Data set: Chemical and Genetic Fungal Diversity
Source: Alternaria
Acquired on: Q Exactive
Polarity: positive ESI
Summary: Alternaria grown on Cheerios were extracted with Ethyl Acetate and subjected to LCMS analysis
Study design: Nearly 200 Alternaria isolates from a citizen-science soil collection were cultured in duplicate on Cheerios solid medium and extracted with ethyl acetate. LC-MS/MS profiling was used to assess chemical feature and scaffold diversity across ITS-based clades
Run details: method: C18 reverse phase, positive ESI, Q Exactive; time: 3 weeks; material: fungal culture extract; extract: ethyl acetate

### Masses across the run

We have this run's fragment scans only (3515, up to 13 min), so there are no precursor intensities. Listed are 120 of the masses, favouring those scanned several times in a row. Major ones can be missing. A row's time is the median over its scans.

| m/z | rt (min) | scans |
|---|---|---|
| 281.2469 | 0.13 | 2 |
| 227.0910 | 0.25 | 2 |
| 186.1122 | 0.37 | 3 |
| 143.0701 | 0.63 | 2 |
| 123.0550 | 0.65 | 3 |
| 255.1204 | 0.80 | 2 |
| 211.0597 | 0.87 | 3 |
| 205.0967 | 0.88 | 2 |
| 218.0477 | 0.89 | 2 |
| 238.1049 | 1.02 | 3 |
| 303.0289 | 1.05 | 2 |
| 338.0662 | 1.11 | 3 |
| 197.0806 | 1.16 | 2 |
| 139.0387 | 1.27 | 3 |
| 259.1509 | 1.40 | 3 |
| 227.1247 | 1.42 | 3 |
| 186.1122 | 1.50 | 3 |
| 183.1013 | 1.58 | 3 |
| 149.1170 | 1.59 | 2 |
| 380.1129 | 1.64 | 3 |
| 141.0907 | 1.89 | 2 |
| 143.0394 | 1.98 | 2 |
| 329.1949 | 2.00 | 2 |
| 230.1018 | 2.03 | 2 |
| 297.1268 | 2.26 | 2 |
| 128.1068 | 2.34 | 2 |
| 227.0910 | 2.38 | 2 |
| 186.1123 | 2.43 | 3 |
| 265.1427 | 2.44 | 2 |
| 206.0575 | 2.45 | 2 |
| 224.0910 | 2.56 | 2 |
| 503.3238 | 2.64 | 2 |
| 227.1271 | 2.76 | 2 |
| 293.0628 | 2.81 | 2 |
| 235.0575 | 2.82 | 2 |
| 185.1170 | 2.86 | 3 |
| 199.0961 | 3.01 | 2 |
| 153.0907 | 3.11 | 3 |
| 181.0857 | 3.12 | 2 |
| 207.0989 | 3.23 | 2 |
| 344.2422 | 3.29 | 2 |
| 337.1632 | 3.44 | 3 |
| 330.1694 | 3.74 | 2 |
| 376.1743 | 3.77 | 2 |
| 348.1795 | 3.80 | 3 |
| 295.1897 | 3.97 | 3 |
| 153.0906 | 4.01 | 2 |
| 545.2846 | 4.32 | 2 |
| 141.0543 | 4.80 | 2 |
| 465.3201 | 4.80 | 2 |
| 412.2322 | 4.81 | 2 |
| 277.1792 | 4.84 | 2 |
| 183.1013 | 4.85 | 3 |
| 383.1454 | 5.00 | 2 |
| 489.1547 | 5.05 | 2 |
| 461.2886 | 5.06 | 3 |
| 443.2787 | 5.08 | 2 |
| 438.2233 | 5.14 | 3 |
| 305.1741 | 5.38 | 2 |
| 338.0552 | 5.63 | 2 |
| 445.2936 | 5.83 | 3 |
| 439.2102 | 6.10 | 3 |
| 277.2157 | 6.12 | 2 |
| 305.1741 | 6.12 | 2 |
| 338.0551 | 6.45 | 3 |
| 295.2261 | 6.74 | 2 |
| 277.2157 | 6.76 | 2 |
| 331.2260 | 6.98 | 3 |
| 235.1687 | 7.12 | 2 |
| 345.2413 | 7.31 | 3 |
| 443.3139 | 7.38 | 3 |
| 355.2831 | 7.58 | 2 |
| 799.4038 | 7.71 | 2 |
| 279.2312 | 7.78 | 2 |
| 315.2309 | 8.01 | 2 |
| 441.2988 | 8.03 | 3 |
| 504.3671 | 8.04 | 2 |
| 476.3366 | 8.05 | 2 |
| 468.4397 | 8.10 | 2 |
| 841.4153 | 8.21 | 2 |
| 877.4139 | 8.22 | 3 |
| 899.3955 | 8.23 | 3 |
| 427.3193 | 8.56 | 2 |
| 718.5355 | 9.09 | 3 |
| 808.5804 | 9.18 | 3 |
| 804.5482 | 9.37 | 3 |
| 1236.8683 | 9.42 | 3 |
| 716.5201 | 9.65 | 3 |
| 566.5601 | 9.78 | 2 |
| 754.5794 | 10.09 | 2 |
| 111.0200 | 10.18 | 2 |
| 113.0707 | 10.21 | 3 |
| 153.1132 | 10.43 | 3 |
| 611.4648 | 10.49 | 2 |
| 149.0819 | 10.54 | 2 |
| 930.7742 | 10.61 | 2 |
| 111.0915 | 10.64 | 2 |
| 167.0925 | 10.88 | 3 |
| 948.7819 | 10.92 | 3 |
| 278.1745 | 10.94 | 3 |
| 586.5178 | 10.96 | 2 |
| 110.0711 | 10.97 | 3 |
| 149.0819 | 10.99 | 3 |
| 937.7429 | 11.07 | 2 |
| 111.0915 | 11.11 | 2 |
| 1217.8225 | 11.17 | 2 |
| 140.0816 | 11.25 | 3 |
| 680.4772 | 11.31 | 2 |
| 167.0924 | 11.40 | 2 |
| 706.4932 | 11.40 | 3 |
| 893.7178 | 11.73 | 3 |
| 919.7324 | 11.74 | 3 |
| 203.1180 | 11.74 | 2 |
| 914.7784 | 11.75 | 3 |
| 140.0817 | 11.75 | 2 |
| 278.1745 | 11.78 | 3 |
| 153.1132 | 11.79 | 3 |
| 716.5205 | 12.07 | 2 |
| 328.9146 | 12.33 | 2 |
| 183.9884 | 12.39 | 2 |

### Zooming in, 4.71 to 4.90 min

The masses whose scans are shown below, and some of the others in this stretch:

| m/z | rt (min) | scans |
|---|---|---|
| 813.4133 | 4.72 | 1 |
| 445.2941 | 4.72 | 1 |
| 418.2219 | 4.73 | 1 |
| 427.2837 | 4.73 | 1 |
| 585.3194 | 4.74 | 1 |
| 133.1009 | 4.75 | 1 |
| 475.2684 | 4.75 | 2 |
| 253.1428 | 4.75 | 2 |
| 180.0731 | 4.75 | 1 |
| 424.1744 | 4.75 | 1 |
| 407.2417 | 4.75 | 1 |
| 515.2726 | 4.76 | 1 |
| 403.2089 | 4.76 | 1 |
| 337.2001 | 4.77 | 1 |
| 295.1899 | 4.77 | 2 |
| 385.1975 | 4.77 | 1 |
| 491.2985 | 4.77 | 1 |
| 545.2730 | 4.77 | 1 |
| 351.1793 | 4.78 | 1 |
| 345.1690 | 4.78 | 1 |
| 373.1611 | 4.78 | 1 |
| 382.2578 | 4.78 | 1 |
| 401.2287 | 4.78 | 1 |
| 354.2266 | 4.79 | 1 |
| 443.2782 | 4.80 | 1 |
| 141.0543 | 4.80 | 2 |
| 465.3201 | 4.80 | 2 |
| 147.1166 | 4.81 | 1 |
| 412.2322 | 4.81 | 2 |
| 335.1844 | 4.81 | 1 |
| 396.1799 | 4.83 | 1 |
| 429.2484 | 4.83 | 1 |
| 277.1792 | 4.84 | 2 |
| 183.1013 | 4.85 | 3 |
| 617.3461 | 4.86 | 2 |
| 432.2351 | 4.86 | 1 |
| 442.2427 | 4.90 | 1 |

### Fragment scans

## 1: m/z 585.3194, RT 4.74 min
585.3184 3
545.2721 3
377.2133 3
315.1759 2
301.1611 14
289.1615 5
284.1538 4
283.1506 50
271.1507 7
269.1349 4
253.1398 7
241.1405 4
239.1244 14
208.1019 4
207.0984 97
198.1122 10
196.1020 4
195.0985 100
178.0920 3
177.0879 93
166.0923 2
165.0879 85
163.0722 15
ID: No formula scored well. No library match.

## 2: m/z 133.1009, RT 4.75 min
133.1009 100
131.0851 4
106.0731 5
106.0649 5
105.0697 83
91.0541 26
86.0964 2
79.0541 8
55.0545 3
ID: Composition C10H13+; not identified further. May be an in-source fragment.

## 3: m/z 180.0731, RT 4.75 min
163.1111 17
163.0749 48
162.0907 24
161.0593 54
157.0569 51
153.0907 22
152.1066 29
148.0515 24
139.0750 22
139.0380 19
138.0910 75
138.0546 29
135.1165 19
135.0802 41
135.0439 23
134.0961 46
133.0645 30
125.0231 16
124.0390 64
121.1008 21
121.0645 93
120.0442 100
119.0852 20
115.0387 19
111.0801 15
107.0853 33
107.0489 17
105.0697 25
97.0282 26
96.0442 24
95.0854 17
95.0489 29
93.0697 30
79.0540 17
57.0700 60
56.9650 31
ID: Ion formula probably C10H11O3+. What was isolated is the M+1 isotope of that ion.

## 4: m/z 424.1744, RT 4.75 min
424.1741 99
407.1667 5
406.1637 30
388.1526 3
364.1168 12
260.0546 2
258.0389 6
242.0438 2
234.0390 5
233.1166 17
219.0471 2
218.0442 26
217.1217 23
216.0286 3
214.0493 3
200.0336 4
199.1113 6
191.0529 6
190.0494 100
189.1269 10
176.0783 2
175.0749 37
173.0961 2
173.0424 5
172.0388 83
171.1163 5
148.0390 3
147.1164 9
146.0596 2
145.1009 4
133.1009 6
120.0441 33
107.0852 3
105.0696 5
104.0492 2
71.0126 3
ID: Fragments: 406.1637 C24H24NO5+, 218.0442 C11H8NO4+, 190.0494 C10H8NO3+, 175.0749 C11H11O2+, 172.0388 C10H6NO2+, 120.0441 C7H6NO+. Likely formula C24H25NO6 ([M+H]+, ion C24H26NO6+).

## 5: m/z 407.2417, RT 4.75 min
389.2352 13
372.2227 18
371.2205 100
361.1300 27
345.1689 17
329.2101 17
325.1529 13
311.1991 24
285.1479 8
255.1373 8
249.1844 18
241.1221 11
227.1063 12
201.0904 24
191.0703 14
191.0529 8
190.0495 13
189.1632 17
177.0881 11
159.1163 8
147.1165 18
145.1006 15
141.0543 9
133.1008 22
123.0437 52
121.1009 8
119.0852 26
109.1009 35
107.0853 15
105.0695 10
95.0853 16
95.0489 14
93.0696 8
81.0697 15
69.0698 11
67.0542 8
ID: Neutral losses: 2 H2O to 371.2205. Likely formula C23H34O6 ([M+H]+, ion C23H35O6+).

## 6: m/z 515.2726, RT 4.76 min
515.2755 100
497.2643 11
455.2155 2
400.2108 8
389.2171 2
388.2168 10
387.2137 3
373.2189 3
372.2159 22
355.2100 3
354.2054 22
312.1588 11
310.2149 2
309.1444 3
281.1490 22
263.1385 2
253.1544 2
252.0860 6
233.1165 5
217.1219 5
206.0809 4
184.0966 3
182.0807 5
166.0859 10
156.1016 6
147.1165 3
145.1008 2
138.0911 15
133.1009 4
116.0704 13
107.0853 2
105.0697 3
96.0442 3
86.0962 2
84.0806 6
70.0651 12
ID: Small ions: 156.1016 C8H14NO2+, 138.0911 C8H12NO+, 116.0704 C5H10NO2+, 84.0806 C5H10N+, 70.0651 C4H8N+. Commonly read as 84.0806 (lysine or pipecolate immonium), 70.0651 (proline immonium), though other structures fit. Ranked ion formulas (unconfirmed): C28H39N2O7+ 0.42; C26H40N2NaO7+ 0.21. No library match.

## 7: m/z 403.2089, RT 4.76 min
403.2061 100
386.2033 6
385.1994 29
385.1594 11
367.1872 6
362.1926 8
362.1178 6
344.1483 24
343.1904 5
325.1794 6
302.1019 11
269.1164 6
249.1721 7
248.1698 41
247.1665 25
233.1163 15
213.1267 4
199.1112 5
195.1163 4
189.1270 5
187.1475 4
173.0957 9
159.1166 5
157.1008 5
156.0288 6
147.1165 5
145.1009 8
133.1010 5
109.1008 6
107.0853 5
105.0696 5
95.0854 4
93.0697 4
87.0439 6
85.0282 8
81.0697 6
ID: Neutral losses: H2O to 385.1994, 2 H2O to 367.1872. Composition C21H32NaO6+; not identified further. A better scan would help confirm this.

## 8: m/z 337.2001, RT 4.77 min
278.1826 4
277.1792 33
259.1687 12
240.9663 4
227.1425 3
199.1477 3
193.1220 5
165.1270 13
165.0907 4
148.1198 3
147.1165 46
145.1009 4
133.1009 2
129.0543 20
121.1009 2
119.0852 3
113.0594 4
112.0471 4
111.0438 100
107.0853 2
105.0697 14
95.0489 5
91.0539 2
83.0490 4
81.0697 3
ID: Neutral losses: C2H4O2 to 277.1792. Likely formula C19H28O5 ([M+H]+, ion C19H29O5+).

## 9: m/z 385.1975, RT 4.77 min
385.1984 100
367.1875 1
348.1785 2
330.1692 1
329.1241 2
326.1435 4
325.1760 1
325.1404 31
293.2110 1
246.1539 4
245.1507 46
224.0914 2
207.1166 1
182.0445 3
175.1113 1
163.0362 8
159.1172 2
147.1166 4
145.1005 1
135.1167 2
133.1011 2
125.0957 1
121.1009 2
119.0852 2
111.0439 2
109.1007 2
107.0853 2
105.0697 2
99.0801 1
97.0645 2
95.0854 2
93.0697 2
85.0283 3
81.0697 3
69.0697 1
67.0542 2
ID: Assigned product ions: 325.1404 C18H22NaO4+, 245.1507 C14H22NaO2+. Likely formula C21H30O5 ([M+Na]+, ion C21H30NaO5+).

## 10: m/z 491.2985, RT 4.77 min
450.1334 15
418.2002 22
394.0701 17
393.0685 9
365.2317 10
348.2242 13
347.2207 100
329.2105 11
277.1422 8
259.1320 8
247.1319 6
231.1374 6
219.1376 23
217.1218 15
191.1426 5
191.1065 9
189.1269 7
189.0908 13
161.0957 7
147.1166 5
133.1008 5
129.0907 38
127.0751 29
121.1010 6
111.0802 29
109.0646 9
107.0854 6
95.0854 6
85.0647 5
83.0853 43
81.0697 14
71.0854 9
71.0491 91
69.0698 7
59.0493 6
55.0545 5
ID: Ion formula probably C28H43O7+.

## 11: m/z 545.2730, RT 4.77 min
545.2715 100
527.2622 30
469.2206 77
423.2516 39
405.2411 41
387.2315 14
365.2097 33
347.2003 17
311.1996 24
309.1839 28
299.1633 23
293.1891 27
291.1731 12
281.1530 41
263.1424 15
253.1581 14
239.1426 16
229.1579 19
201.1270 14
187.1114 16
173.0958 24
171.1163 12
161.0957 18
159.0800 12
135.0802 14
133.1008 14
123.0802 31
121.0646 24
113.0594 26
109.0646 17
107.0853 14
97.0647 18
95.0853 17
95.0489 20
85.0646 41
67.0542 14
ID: Fragment formulas: 469.2206 C27H33O7+, 405.2411 C27H33O3+. Composition C30H41O9+; not identified further.

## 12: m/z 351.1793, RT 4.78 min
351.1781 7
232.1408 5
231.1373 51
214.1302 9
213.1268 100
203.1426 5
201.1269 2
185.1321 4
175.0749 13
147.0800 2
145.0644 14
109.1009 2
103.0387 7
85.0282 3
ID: Likely formula C19H26O6 ([M+H]+, ion C19H27O6+).

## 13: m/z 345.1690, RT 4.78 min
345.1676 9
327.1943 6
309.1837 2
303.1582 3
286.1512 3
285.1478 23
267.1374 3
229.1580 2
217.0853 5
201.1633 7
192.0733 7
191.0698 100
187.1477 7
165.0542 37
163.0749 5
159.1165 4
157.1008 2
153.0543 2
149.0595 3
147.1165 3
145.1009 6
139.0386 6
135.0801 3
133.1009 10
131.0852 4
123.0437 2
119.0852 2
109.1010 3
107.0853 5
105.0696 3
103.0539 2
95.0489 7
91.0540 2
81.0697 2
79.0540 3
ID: Composition C20H25O5+; not identified further.

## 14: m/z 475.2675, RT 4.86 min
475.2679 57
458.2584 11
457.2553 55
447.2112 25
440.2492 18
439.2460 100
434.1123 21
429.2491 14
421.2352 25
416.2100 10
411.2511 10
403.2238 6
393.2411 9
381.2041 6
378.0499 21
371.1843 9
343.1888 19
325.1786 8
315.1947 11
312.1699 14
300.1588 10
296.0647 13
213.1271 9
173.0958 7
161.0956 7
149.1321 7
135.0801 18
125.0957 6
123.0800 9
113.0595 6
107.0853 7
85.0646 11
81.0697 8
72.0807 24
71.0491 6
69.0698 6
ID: Neutral losses: 2 H2O to 439.2460, 3 H2O to 421.2352. Ion formula probably C27H39O7+.

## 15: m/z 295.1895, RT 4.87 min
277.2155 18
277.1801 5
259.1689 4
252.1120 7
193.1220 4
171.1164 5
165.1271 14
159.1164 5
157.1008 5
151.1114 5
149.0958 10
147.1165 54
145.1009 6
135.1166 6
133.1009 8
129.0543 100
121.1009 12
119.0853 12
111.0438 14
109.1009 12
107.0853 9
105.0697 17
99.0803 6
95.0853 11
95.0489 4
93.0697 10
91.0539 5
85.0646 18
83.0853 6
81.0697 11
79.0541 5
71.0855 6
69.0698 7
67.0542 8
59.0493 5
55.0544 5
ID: Composition C17H27O4+; not identified further.

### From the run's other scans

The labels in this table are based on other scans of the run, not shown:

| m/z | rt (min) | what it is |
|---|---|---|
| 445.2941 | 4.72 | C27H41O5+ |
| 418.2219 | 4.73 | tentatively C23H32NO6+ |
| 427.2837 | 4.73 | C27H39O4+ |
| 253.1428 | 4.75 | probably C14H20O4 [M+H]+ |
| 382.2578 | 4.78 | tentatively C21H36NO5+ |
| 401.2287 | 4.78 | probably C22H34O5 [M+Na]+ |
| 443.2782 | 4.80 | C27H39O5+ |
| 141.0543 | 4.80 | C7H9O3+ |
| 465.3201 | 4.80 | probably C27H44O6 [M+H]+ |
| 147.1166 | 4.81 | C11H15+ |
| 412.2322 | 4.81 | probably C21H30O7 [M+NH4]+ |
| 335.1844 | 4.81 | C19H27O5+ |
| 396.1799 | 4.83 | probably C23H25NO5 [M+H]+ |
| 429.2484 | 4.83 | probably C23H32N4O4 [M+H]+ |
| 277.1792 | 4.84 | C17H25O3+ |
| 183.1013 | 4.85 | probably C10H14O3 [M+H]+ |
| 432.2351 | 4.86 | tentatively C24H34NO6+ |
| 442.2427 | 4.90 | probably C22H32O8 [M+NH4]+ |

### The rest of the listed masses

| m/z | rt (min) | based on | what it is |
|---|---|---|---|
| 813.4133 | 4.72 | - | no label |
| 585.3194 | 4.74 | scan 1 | no label |
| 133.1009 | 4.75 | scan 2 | C10H13+ |
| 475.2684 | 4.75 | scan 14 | tentatively C27H39O7+ |
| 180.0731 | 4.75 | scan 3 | perhaps an isotope peak of C10H11O3+ |
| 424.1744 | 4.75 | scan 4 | probably C24H25NO6 [M+H]+ |
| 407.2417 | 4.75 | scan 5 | probably C23H34O6 [M+H]+ |
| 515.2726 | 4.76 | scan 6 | no label |
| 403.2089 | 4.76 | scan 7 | probably C21H32NaO6+ |
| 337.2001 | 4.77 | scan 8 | probably C19H28O5 [M+H]+ |
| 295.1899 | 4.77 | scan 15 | C17H27O4+ |
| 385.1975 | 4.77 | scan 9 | probably C21H30O5 [M+Na]+ |
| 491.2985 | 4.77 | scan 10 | tentatively C28H43O7+ |
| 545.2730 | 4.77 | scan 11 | C30H41O9+ |
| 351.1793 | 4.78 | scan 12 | probably C19H26O6 [M+H]+ |
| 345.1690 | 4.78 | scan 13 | C20H25O5+ |
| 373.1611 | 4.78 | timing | probably [M+Na]+ of the molecule that gives 351.1793 (C19H26O6) |
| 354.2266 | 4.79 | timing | probably [M+NH4]+ of the molecule that gives 337.2001 (C19H28O5) |
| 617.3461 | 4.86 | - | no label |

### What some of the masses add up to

- At 4.77 min, 2 masses probably come from one molecule, C19H28O5: 337.2001 [M+H]+ and 354.2266 [M+NH4]+.
- At 4.78 min, 2 masses probably come from one molecule, C19H26O6: 351.1793 [M+H]+ and 373.1611 [M+Na]+.